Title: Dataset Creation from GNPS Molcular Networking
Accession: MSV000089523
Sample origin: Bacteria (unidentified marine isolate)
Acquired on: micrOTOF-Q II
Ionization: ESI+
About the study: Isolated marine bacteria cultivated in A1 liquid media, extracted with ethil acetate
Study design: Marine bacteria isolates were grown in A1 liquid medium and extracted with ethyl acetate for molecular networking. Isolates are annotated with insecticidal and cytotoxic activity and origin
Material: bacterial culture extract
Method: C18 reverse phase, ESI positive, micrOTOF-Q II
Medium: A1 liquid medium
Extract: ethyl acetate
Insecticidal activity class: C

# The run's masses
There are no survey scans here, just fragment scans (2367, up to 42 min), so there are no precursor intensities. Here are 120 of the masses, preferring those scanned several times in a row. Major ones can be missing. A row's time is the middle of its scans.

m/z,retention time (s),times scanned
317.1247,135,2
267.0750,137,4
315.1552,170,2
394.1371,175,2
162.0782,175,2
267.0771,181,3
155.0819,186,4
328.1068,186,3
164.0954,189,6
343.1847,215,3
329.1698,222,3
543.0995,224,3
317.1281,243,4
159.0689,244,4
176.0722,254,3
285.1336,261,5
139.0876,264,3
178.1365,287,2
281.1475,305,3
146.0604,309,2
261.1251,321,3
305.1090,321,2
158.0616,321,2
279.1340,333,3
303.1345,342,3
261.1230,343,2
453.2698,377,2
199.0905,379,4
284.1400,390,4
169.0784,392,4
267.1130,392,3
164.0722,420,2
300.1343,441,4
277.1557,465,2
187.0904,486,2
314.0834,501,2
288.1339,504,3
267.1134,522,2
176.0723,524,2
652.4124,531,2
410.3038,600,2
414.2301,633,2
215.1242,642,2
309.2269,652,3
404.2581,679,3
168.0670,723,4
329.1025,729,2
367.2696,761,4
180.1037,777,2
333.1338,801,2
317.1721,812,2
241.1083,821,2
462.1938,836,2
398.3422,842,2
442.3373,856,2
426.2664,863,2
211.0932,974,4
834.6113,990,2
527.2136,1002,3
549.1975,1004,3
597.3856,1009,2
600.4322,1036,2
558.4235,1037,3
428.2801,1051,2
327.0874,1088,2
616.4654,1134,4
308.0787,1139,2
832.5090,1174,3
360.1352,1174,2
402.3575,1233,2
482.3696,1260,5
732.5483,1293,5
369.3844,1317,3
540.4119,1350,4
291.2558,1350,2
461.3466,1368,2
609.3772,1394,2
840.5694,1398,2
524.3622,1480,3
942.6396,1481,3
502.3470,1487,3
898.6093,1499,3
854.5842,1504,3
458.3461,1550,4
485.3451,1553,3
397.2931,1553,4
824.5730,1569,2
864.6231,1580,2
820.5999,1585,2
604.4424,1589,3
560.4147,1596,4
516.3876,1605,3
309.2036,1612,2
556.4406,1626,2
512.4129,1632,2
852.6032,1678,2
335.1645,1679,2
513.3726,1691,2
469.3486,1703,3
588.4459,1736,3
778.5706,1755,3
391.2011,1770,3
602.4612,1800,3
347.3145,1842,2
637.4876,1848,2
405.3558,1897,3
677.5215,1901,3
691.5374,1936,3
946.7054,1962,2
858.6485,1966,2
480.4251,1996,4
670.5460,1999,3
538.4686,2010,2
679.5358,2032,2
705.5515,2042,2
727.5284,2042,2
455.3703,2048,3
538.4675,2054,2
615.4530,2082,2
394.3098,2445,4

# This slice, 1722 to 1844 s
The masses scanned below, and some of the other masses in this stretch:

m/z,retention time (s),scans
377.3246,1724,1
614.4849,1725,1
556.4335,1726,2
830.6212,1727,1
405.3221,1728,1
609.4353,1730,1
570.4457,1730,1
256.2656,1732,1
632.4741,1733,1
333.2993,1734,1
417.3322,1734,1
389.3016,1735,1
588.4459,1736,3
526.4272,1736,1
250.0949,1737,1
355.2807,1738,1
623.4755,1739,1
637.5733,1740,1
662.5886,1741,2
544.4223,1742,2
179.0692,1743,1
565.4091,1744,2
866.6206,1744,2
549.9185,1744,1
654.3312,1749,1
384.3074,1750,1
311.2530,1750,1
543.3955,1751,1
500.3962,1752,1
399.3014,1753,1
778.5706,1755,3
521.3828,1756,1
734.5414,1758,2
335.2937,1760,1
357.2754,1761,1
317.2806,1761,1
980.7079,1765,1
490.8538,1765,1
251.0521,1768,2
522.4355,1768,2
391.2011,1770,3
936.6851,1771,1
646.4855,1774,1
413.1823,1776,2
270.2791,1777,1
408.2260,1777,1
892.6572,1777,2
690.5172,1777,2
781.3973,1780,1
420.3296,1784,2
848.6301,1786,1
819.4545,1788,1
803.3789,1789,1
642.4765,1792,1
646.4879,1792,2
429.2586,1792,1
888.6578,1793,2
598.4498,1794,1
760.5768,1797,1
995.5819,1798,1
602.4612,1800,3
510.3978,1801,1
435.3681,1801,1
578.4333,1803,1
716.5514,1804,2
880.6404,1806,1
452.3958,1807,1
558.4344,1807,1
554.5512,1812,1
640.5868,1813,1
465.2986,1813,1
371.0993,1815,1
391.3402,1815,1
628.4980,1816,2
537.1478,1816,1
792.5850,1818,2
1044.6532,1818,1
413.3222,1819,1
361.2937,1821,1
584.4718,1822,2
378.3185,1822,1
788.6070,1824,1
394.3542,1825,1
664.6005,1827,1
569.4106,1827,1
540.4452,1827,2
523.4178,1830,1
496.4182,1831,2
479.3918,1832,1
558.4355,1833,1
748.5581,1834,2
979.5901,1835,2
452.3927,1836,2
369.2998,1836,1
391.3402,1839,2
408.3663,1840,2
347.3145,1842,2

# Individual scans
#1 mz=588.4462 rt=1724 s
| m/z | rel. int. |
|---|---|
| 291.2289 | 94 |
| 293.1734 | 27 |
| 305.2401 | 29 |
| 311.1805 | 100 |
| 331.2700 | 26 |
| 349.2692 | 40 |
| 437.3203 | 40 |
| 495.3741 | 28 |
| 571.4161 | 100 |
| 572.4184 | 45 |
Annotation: Best ion formula, uncertain: C32H62NO8+.

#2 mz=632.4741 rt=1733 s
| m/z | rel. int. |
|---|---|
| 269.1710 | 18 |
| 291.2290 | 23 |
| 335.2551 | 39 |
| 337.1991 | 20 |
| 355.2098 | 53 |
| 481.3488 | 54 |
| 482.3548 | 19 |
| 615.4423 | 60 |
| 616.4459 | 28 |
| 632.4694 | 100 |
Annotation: Best ion formula, uncertain: C34H66NO9+. Estimated probability 0.59.
Peaks:
- 269.1710 = C15H25O4+
- 291.2290 = C19H31O2+
- 335.2551 = C21H35O3+
- 337.1991 = C19H29O5+
- 615.4423 = C34H63O9+ (NH3 lost)
- 632.4694 = C34H66NO9+ (precursor)

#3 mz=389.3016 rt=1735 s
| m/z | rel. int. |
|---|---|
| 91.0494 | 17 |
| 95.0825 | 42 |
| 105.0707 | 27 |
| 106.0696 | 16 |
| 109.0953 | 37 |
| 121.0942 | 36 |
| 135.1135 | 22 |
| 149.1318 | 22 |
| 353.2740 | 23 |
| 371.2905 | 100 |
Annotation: Losses from the precursor: H2O to 371.2905.

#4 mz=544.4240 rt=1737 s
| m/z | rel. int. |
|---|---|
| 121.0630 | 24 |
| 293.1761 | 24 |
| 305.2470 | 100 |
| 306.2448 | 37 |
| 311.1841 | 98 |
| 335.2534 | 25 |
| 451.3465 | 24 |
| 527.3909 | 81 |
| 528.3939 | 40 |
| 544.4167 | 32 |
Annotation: Best ion formula, uncertain: C30H58NO7+. Some main peaks are unassigned, so the spectrum may be mixed.

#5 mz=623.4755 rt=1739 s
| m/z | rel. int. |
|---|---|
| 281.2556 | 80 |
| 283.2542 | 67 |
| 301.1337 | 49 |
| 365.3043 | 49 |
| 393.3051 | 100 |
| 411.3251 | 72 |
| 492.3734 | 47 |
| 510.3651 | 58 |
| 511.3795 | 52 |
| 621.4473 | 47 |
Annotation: Unknown.

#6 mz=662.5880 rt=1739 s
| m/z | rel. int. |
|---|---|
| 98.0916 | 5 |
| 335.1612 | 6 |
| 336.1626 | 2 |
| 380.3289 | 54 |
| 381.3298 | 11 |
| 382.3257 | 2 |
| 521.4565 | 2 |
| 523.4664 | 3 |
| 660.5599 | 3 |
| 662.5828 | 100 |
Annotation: Best ion formula, uncertain: C45H76NO2+. Estimated probability 0.57.
Peaks:
- 380.3289 = C27H42N+
- 662.5828 = C45H76NO2+ (precursor)

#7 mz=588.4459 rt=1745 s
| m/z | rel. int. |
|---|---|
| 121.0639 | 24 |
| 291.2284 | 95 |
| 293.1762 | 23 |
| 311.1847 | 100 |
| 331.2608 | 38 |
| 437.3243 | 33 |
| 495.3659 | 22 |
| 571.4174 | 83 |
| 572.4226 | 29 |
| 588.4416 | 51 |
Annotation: Best ion formula, uncertain: C32H62NO8+. Estimated probability 0.79.
Peaks:
- 121.0639 = C8H9O+
- 291.2284 = C19H31O2+
- 311.1847 = C17H27O5+
- 495.3659 = C29H51O6+
- 571.4174 = C32H59O8+ (NH3 lost)
- 588.4416 = C32H62NO8+ (precursor)

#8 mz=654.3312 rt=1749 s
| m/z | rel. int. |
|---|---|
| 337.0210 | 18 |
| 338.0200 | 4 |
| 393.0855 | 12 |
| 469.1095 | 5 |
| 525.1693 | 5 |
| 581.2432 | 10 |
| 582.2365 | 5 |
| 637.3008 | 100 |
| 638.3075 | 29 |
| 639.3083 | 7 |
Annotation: Losses from the precursor: NH3 to 637.3008. Candidate ion formulas, none certain: C42H44N3O4+ 0.12.

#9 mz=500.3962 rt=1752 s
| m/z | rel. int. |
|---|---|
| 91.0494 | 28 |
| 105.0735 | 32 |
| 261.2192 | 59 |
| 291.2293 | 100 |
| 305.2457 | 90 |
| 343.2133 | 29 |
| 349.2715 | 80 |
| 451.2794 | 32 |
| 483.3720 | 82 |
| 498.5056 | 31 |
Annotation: Not annotated.

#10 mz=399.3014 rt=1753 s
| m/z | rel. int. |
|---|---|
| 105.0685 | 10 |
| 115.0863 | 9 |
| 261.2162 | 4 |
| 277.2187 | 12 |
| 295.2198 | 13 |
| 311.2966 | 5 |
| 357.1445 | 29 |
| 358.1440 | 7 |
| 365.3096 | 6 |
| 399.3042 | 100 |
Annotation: Losses from the precursor: H2S to 365.3096. Fragments with one fitting formula: 115.0863 C5H11N2O+.

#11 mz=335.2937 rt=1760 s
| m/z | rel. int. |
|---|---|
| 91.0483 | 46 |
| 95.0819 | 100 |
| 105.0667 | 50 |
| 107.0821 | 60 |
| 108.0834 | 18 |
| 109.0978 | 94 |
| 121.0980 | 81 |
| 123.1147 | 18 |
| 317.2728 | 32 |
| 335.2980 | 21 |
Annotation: Best ion formula, uncertain: C22H39O2+. Some main peaks are unassigned, so the spectrum may be mixed.

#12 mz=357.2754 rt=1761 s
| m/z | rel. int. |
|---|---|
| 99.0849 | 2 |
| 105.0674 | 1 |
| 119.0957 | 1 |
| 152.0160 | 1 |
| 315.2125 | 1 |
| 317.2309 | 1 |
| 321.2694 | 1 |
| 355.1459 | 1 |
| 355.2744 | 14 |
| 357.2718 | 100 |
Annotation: Best ion formula, uncertain: C22H38NaO2+. This ion alone may not settle the call.

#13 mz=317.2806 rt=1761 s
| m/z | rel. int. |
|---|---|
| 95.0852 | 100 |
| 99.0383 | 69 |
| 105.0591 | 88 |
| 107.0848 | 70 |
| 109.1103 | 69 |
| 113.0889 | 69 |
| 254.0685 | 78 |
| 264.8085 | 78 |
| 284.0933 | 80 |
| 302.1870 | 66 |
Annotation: Best ion formula, uncertain: C22H37O+. This ion alone may not settle the call.

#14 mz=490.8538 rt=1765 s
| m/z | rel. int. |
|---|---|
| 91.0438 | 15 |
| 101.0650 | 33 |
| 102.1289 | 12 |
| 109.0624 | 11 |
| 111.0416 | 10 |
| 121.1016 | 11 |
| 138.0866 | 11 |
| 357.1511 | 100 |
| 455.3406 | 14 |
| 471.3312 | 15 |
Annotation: Fragments with one fitting formula: 121.1016 C9H13+, 102.1289 C6H16N+.

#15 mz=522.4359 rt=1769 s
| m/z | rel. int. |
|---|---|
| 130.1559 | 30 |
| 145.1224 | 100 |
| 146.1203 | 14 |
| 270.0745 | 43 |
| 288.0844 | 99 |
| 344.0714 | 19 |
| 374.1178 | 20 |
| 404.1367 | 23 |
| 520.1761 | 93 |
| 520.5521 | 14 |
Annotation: Composition C28H60NO7+; not identified further. This scan alone may not settle the call. Some main peaks are unassigned, so the spectrum may be mixed.

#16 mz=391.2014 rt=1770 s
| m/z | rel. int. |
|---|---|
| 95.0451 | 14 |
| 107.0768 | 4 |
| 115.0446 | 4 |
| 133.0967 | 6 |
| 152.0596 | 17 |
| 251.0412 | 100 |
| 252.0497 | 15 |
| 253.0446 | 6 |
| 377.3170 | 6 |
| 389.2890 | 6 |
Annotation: Best ion formula, uncertain: C22H32O4P+. Some main peaks are unassigned, so the spectrum may be mixed.

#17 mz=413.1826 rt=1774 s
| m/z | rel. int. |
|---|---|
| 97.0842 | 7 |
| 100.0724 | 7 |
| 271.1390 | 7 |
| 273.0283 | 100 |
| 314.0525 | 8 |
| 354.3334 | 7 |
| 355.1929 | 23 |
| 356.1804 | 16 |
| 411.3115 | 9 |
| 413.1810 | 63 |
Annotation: Ion C22H31NaO4P+, likely [M+Na]+ of C22H31O4P; structure open. Estimated probability 0.85. Likely class: Organic phosphoric acids and derivatives. This ion alone may not settle the call.
Peaks:
- 271.1390 = C12H25NaO3P+
- 273.0283 = C12H11NaO4P+
- 413.1810 = C22H31NaO4P+ (precursor)

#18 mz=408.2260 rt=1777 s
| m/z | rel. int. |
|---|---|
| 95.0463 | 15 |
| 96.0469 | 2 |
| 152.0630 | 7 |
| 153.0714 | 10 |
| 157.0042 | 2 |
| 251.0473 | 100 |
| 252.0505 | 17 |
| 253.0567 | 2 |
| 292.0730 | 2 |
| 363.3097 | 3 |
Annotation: Appears at about the same time as scan 17, and the two masses fit one molecule, C22H31O4P, as [M+Na]+ there and [M+NH4]+ here. Likely Isodecyl diphenyl phosphate, CC(C)CCCCCCCOP(=O)(Oc1ccccc1)Oc1ccccc1 or a close isomer (C22H31O4P, [M+NH4]+). Estimated probability 0.88. Likely class: Organic phosphoric acids and derivatives.
Chance of each structure for C22H31O4P [M+NH4]+:
- Isodecyl diphenyl phosphate, CC(C)CCCCCCCOP(=O)(Oc1ccccc1)Oc1ccccc1 (49%)
- decyl diphenyl phosphate, CCCCCCCCCCOP(=O)(Oc1ccccc1)Oc1ccccc1 (8%)
- 3,7-dimethyloctyl diphenyl phosphate, CC(C)CCCC(C)CCOP(=O)(Oc1ccccc1)Oc1ccccc1 (5%)
- not listed (38%)
Peaks:
- 251.0473 = C12H12O4P+

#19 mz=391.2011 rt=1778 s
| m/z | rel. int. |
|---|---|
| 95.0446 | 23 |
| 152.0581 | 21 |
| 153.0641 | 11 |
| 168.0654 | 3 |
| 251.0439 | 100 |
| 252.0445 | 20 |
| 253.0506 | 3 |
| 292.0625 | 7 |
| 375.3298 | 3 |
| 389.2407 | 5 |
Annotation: Tentatively Isodecyl diphenyl phosphate, CC(C)CCCCCCCOP(=O)(Oc1ccccc1)Oc1ccccc1 or a related isomer (C22H31O4P, [M+H]+). This scan alone may not settle the call. Estimated probability 0.67.
Chance of each structure for C22H31O4P [M+H]+:
- Isodecyl diphenyl phosphate, CC(C)CCCCCCCOP(=O)(Oc1ccccc1)Oc1ccccc1 (32%)
- 3,7-dimethyloctyl diphenyl phosphate, CC(C)CCCC(C)CCOP(=O)(Oc1ccccc1)Oc1ccccc1 (5%)
- decyl diphenyl phosphate, CCCCCCCCCCOP(=O)(Oc1ccccc1)Oc1ccccc1 (3%)
- not listed (60%)
Peaks:
- 251.0439 = C12H12O4P+

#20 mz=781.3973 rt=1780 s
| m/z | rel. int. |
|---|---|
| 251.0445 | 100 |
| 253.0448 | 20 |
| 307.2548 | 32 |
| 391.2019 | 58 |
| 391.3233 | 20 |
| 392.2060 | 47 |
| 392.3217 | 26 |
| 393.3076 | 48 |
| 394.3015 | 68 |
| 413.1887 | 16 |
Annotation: Elutes with scan 18, and together they fit one molecule, C22H31O4P, as [M+NH4]+ there and [2M+H]+ here. The ion is then C44H63O8P2+.
Peaks:
- 393.3076 = C21H46O4P+

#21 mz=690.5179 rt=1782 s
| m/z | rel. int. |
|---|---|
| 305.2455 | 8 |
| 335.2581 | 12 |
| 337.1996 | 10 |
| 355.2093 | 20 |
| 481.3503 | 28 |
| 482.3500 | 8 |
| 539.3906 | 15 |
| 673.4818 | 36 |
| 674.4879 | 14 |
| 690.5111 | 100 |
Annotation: Best ion formula, uncertain: C37H72NO10+. Estimated probability 0.51.
Peaks:
- 305.2455 = C20H33O2+
- 335.2581 = C21H35O3+
- 337.1996 = C19H29O5+
- 355.2093 = C19H31O6+
- 673.4818 = C37H69O10+ (NH3 lost)
- 690.5111 = C37H72NO10+ (precursor)

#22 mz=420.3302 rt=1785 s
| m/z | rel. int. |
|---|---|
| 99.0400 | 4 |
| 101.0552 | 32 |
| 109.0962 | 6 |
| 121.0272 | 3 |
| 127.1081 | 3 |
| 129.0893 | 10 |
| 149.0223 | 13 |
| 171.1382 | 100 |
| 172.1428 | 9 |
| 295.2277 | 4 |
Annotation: Best ion formula, uncertain: C22H46NO6+. Estimated probability 0.59.
Peaks:
- 129.0893 = C7H13O2+
- 171.1382 = C10H19O2+

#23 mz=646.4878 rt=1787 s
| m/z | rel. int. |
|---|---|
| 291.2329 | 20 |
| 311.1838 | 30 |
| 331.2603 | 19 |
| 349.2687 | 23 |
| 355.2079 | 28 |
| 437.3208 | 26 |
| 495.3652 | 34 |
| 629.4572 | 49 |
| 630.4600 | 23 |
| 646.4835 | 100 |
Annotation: Best ion formula, uncertain: C35H68NO9+. Estimated probability 0.63.
Peaks:
- 291.2329 = C19H31O2+
- 311.1838 = C17H27O5+
- 331.2603 = C22H35O2+
- 349.2687 = C22H37O3+
- 629.4572 = C35H65O9+ (NH3 lost)
- 646.4835 = C35H68NO9+ (precursor)

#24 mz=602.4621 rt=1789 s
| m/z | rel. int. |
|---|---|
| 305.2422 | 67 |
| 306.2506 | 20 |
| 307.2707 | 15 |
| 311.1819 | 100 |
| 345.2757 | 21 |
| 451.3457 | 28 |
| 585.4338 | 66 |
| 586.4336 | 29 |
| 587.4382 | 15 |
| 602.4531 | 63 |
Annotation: Losses from the precursor: NH3 to 585.4338.

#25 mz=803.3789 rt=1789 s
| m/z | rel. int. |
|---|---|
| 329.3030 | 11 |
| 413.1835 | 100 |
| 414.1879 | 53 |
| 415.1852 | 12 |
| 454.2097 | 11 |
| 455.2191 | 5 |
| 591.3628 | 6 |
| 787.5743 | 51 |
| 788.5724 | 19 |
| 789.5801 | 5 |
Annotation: Best ion formula, uncertain: C44H62NaO8P2+. This ion alone may not settle the call. Estimated probability 0.66.
Peaks:
- 329.3030 = C20H41O3+

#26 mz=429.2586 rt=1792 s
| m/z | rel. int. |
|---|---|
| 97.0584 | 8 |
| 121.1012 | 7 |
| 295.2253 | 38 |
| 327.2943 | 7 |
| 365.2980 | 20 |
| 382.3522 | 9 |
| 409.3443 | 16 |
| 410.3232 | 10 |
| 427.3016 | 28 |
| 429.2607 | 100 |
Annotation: Fragments with one fitting formula: 121.1012 C9H13+.

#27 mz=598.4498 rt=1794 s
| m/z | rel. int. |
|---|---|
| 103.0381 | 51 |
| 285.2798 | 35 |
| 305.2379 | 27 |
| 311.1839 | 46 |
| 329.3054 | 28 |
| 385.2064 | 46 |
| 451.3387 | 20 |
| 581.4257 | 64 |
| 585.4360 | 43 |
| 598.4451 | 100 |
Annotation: Fragments with one fitting formula: 103.0381 C4H7O3+.

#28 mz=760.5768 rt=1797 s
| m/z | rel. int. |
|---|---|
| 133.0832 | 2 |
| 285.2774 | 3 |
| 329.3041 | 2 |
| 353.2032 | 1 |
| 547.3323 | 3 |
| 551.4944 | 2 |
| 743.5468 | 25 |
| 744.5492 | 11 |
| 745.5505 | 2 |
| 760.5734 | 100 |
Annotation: Best ion formula, uncertain: C38H82NO13+. Estimated probability 0.84.
Peaks:
- 285.2774 = C18H37O2+
- 329.3041 = C20H41O3+
- 547.3323 = C24H51O13+
- 551.4944 = C35H67O4+
- 743.5468 = C38H79O13+ (NH3 lost)
- 760.5734 = C38H82NO13+ (precursor)

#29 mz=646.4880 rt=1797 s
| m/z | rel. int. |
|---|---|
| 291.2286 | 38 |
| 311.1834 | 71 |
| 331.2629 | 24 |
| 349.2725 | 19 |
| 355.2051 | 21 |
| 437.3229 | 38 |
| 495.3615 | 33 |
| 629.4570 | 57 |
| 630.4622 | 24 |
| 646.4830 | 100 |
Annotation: Best ion formula, uncertain: C35H68NO9+. Estimated probability 0.63.
Peaks:
- 291.2286 = C19H31O2+
- 311.1834 = C17H27O5+
- 331.2629 = C22H35O2+
- 349.2725 = C22H37O3+
- 629.4570 = C35H65O9+ (NH3 lost)
- 646.4830 = C35H68NO9+ (precursor)

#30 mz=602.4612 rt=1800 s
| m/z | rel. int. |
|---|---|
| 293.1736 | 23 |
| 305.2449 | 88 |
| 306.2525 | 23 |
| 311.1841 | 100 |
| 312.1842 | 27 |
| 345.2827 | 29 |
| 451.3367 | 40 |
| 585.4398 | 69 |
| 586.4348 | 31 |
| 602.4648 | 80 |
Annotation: Best ion formula, uncertain: C33H64NO8+. Estimated probability 0.65.
Peaks:
- 293.1736 = C17H25O4+
- 305.2449 = C20H33O2+
- 311.1841 = C17H27O5+
- 585.4398 = C33H61O8+ (NH3 lost)
- 586.4348 = C32H60NO8+ (CH4 lost)
- 602.4648 = C33H64NO8+ (precursor)

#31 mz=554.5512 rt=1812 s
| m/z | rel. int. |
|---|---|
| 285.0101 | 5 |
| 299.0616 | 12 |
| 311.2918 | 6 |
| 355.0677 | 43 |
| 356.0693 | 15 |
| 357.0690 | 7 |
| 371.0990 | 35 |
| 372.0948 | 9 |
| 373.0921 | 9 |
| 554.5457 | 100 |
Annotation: Composition C35H72NO3+; not identified further. Some main peaks are unassigned, so the spectrum may be mixed.

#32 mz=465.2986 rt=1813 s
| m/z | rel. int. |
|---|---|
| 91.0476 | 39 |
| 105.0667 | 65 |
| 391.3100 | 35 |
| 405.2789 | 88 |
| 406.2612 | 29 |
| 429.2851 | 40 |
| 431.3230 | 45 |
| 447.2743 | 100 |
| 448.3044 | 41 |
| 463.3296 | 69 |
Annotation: Losses from the precursor: C2H4O2 to 405.2789.

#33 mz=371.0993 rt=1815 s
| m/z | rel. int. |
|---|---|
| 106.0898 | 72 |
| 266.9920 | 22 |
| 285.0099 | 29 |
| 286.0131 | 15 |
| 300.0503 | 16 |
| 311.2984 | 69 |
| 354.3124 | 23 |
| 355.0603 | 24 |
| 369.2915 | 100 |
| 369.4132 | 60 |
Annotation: Reads as siloxane background ion. This scan alone may not settle the call. Estimated probability 0.87.

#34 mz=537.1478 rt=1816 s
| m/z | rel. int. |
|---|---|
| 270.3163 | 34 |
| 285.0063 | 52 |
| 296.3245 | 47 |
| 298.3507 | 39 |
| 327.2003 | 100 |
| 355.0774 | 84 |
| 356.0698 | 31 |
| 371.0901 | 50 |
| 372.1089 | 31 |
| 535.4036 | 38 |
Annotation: Reads as siloxane background ion. This scan alone may not settle the call. Estimated probability 0.91.

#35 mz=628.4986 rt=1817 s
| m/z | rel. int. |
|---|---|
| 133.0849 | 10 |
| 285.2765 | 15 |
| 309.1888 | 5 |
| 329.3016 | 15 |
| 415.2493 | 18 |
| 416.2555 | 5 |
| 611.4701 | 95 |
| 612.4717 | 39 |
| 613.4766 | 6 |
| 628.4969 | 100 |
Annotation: Best ion formula, uncertain: C32H70NO10+. Estimated probability 0.81.
Peaks:
- 133.0849 = C6H13O3+
- 285.2765 = C18H37O2+
- 309.1888 = C14H29O7+
- 329.3016 = C20H41O3+
- 415.2493 = C18H39O10+
- 611.4701 = C32H67O10+ (NH3 lost)
- 628.4969 = C32H70NO10+ (precursor)

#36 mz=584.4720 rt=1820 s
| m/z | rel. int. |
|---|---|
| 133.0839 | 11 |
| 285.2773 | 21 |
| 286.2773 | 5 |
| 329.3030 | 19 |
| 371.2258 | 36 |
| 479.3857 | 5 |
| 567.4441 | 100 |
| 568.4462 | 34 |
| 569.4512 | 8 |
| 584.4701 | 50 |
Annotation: Tentatively CCCCCCCCCCCCCCOCCOCCOCCOCCOCCOCCOCCOCCO or a related isomer (C30H62O9, [M+NH4]+). Estimated probability 0.56. Likely class: Organooxygen compounds.
Peaks:
- 133.0839 = C6H13O3+
- 285.2773 = C18H37O2+
- 371.2258 = C16H35O9+
- 567.4441 = C30H63O9+ (NH3 lost)
- 584.4701 = C30H66NO9+ (precursor)

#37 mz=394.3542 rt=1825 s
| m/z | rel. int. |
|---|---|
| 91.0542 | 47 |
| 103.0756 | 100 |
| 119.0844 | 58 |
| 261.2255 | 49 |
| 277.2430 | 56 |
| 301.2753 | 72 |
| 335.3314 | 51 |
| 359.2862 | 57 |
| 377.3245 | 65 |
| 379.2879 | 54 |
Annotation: Losses from the precursor: NH3 to 377.3245.

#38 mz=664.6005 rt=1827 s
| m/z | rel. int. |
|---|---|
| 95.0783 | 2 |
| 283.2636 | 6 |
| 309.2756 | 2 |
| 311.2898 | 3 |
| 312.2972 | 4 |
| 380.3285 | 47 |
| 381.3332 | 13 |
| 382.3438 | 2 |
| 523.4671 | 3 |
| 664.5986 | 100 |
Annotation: Candidate ion formulas, none certain: C45H78NO2+ 0.50. If C45H78NO2+: fragment formulas: 382.3438 C27H44N+, 380.3285 C27H42N+, 311.2898 C20H39O2+, 309.2756 C20H37O2+, 283.2636 C18H35O2+.

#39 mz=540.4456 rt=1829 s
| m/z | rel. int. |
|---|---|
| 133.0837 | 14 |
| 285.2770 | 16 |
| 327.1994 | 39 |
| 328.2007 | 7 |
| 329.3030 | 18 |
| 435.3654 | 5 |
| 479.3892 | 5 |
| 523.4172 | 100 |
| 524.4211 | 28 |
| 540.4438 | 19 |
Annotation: Tentatively CCCCCCCCCCCCCCOCCOCCOCCOCCOCCOCCOCCO or a related isomer (C28H58O8, [M+NH4]+). Estimated probability 0.66. Likely class: Organooxygen compounds.
Peaks:
- 285.2770 = C18H37O2+
- 327.1994 = C14H31O8+
- 435.3654 = C24H51O6+
- 479.3892 = C26H55O7+ (C2H7NO lost)
- 523.4172 = C28H59O8+ (NH3 lost)
- 540.4438 = C28H62NO8+ (precursor)

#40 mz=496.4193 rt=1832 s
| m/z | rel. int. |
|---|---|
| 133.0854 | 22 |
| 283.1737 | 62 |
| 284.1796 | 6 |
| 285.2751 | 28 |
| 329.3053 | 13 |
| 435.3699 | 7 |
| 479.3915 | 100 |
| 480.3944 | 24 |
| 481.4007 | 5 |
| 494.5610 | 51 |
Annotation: Ion C26H58NO7+, likely [M+NH4]+ of C26H54O7; structure open. Estimated probability 0.75. Likely class: Organooxygen compounds.
Chance of each structure for C26H54O7 [M+NH4]+:
- 3,6,9,12,15,18-Hexaoxadotriacontan-1-ol, CCCCCCCCCCCCCCOCCOCCOCCOCCOCCOCCO (48%)
- not listed (52%)
Peaks:
- 283.1737 = C12H27O7+
- 435.3699 = C24H51O6+ (C2H7NO lost)
- 479.3915 = C26H55O7+ (NH3 lost)

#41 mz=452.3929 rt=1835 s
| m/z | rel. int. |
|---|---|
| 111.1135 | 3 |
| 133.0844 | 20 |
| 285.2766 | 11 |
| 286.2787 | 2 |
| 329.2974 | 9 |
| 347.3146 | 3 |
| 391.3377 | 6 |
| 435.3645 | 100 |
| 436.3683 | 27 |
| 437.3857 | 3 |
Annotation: Tentatively CCCCCCCCCCCCCCOCCOCCOCCOCCOCCO or a related isomer (C24H50O6, [M+NH4]+). Estimated probability 0.63. Likely class: Organooxygen compounds.
Peaks:
- 391.3377 = C22H47O5+ (C2H7NO lost)
- 435.3645 = C24H51O6+ (NH3 lost)

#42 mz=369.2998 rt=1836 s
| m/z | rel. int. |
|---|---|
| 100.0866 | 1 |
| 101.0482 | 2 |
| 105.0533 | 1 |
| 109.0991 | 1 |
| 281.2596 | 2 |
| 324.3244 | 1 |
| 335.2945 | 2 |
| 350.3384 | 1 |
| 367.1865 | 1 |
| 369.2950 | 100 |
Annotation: Best ion formula, uncertain: C20H42NaO4+. This ion alone may not settle the call.

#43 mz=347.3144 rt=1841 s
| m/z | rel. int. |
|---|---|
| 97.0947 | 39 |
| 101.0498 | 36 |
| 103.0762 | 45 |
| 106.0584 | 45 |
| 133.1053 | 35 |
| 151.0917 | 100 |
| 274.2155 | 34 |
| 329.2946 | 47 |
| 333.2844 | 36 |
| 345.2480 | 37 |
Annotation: Composition C20H43O4+; not identified further. This ion alone may not settle the call.

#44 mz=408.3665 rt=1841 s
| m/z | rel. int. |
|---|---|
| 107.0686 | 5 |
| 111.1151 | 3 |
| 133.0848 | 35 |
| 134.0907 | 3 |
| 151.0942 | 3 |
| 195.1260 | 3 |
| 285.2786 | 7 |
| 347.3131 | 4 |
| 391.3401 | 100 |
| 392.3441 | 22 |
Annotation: Tentatively 2-[2-[2-(2-tetradecoxyethoxy)ethoxy]ethoxy]ethanol, CCCCCCCCCCCCCCOCCOCCOCCOCCO or a related isomer (C22H46O5, [M+NH4]+). Estimated probability 0.61. Likely class: Organooxygen compounds.
Peaks:
- 107.0686 = C4H11O3+
- 347.3131 = C20H43O4+ (C2H7NO lost)
- 391.3401 = C22H47O5+ (NH3 lost)

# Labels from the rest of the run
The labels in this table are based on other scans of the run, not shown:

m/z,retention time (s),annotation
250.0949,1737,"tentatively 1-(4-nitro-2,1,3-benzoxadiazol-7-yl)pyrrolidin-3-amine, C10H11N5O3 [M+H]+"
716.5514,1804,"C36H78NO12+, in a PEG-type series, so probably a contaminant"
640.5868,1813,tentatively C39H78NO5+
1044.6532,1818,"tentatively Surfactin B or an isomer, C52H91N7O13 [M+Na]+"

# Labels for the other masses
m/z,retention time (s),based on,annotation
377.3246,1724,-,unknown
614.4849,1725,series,"likely an ethoxylated polymer, one of a series with steps of C2H4O"
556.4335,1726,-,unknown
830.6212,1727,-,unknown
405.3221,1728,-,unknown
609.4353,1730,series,"likely an ethoxylated polymer, one of a series with steps of C2H4O"
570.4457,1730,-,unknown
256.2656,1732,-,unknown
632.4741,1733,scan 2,"tentatively C34H66NO9+, in a PEG-type series, so probably a contaminant"
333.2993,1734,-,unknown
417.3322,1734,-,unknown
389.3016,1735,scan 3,unknown
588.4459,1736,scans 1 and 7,"tentatively C32H62NO8+, in a PEG-type series, so probably a contaminant"
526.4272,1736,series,"likely an ethoxylated polymer, one of a series with steps of C2H4O"
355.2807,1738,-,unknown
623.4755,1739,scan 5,unknown
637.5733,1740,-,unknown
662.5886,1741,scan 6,tentatively C45H76NO2+
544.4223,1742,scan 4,"tentatively C30H58NO7+ (the spectrum may be mixed), in a PEG-type series, so probably a contaminant"
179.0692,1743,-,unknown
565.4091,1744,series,"likely an ethoxylated polymer, one of a series with steps of C2H4O"
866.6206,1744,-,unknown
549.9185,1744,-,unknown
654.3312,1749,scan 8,unknown
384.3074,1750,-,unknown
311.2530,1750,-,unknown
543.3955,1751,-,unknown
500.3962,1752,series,"likely an ethoxylated polymer, one of a series with steps of C2H4O"
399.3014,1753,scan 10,unknown
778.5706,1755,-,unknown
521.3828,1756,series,"likely an ethoxylated polymer, one of a series with steps of C2H4O"
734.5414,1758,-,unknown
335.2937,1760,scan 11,tentatively C22H39O2+ (the spectrum may be mixed)
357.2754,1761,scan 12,tentatively C22H38NaO2+
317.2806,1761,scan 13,tentatively C22H37O+
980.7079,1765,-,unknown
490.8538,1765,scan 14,unknown
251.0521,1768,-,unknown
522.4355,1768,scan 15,probably C28H60NO7+ (the spectrum may be mixed)
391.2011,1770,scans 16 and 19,"tentatively Isodecyl diphenyl phosphate or an isomer, C22H31O4P [M+H]+, usually a lab contaminant"
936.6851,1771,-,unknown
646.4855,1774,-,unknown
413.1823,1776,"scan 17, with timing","probably [M+Na]+ of the molecule that gives 408.2260 (likely Isodecyl diphenyl phosphate or an isomer), usually a lab contaminant"
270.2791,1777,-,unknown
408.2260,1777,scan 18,"likely Isodecyl diphenyl phosphate or an isomer, C22H31O4P [M+NH4]+, usually a lab contaminant"
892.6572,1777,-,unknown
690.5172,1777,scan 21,tentatively C37H72NO10+
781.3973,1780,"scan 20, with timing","probably [2M+H]+ of the molecule that gives 408.2260 (likely Isodecyl diphenyl phosphate or an isomer), usually a lab contaminant"
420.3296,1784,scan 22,tentatively C22H46NO6+
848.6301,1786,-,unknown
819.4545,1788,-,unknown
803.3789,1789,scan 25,tentatively C44H62NaO8P2+
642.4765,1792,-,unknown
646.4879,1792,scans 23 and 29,tentatively C35H68NO9+
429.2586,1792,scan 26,unknown
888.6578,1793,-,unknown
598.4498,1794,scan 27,unknown
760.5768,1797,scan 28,tentatively C38H82NO13+
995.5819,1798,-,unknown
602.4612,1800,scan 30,tentatively C33H64NO8+
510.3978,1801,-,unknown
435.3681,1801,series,"likely an ethoxylated polymer, one of a series with steps of C2H4O"
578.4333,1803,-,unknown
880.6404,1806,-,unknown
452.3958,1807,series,"likely an ethoxylated polymer, one of a series with steps of C2H4O"
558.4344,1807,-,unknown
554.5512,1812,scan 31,probably C35H72NO3+ (the spectrum may be mixed)
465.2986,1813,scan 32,unknown
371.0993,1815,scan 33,probably a siloxane background ion
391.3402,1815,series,"likely an ethoxylated polymer, one of a series with steps of C2H4O"
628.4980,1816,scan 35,"tentatively C32H70NO10+, in a PEG-type series, so probably a contaminant"
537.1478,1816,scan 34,probably a siloxane background ion
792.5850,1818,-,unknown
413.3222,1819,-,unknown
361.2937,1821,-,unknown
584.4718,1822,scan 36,"tentatively CCCCCCCCCCCCCCOCCOCCOCCOCCOCCOCCOCCOCCO or an isomer, C30H62O9 [M+NH4]+, usually a lab contaminant"
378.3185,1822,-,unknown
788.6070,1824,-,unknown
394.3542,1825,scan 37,unknown
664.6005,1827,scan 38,unknown
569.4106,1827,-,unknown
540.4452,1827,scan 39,"tentatively CCCCCCCCCCCCCCOCCOCCOCCOCCOCCOCCOCCO or an isomer, C28H58O8 [M+NH4]+, usually a lab contaminant"
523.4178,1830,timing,"probably [M+H]+ of the molecule that gives 540.4452 (tentatively CCCCCCCCCCCCCCOCCOCCOCCOCCOCCOCCOCCO or an isomer), usually a lab contaminant"
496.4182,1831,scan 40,"probably C26H54O7 [M+NH4]+, in a PEG-type series, so probably a contaminant"
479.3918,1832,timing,"probably [M+H]+ of the molecule that gives 496.4182 (C26H54O7), in a PEG-type series, so probably a contaminant"
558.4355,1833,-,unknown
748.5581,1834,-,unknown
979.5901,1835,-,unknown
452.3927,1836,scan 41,"tentatively CCCCCCCCCCCCCCOCCOCCOCCOCCOCCO or an isomer, C24H50O6 [M+NH4]+, usually a lab contaminant"
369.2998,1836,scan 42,tentatively C20H42NaO4+
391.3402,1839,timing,"probably [M+H]+ of the molecule that gives 408.3663 (C22H46O5), usually a lab contaminant"
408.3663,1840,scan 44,"tentatively 2-[2-[2-(2-tetradecoxyethoxy)ethoxy]ethoxy]ethanol or an isomer, C22H46O5 [M+NH4]+, usually a lab contaminant"
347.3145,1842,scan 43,"probably C20H43O4+, in a PEG-type series, so probably a contaminant"

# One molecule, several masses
- At 1777 s, 3 masses probably come from one molecule, likely Isodecyl diphenyl phosphate or an isomer (C22H31O4P), usually a lab contaminant: 408.2260 [M+NH4]+, 413.1823 [M+Na]+ and 781.3973 [2M+H]+.
- At 1827 s, 2 masses probably come from one molecule, tentatively CCCCCCCCCCCCCCOCCOCCOCCOCCOCCOCCOCCO or an isomer (C28H58O8), usually a lab contaminant: 540.4452 [M+NH4]+ and 523.4178 [M+H]+.
- At 1831 s, 2 masses probably come from one molecule, C26H54O7, in a PEG-type series, so probably a contaminant: 496.4182 [M+NH4]+ and 479.3918 [M+H]+.
- At 1840 s, 2 masses probably come from one molecule, tentatively 2-[2-[2-(2-tetradecoxyethoxy)ethoxy]ethoxy]ethanol or an isomer (C22H46O5), usually a lab contaminant: 408.3663 [M+NH4]+ and 391.3402 [M+H]+.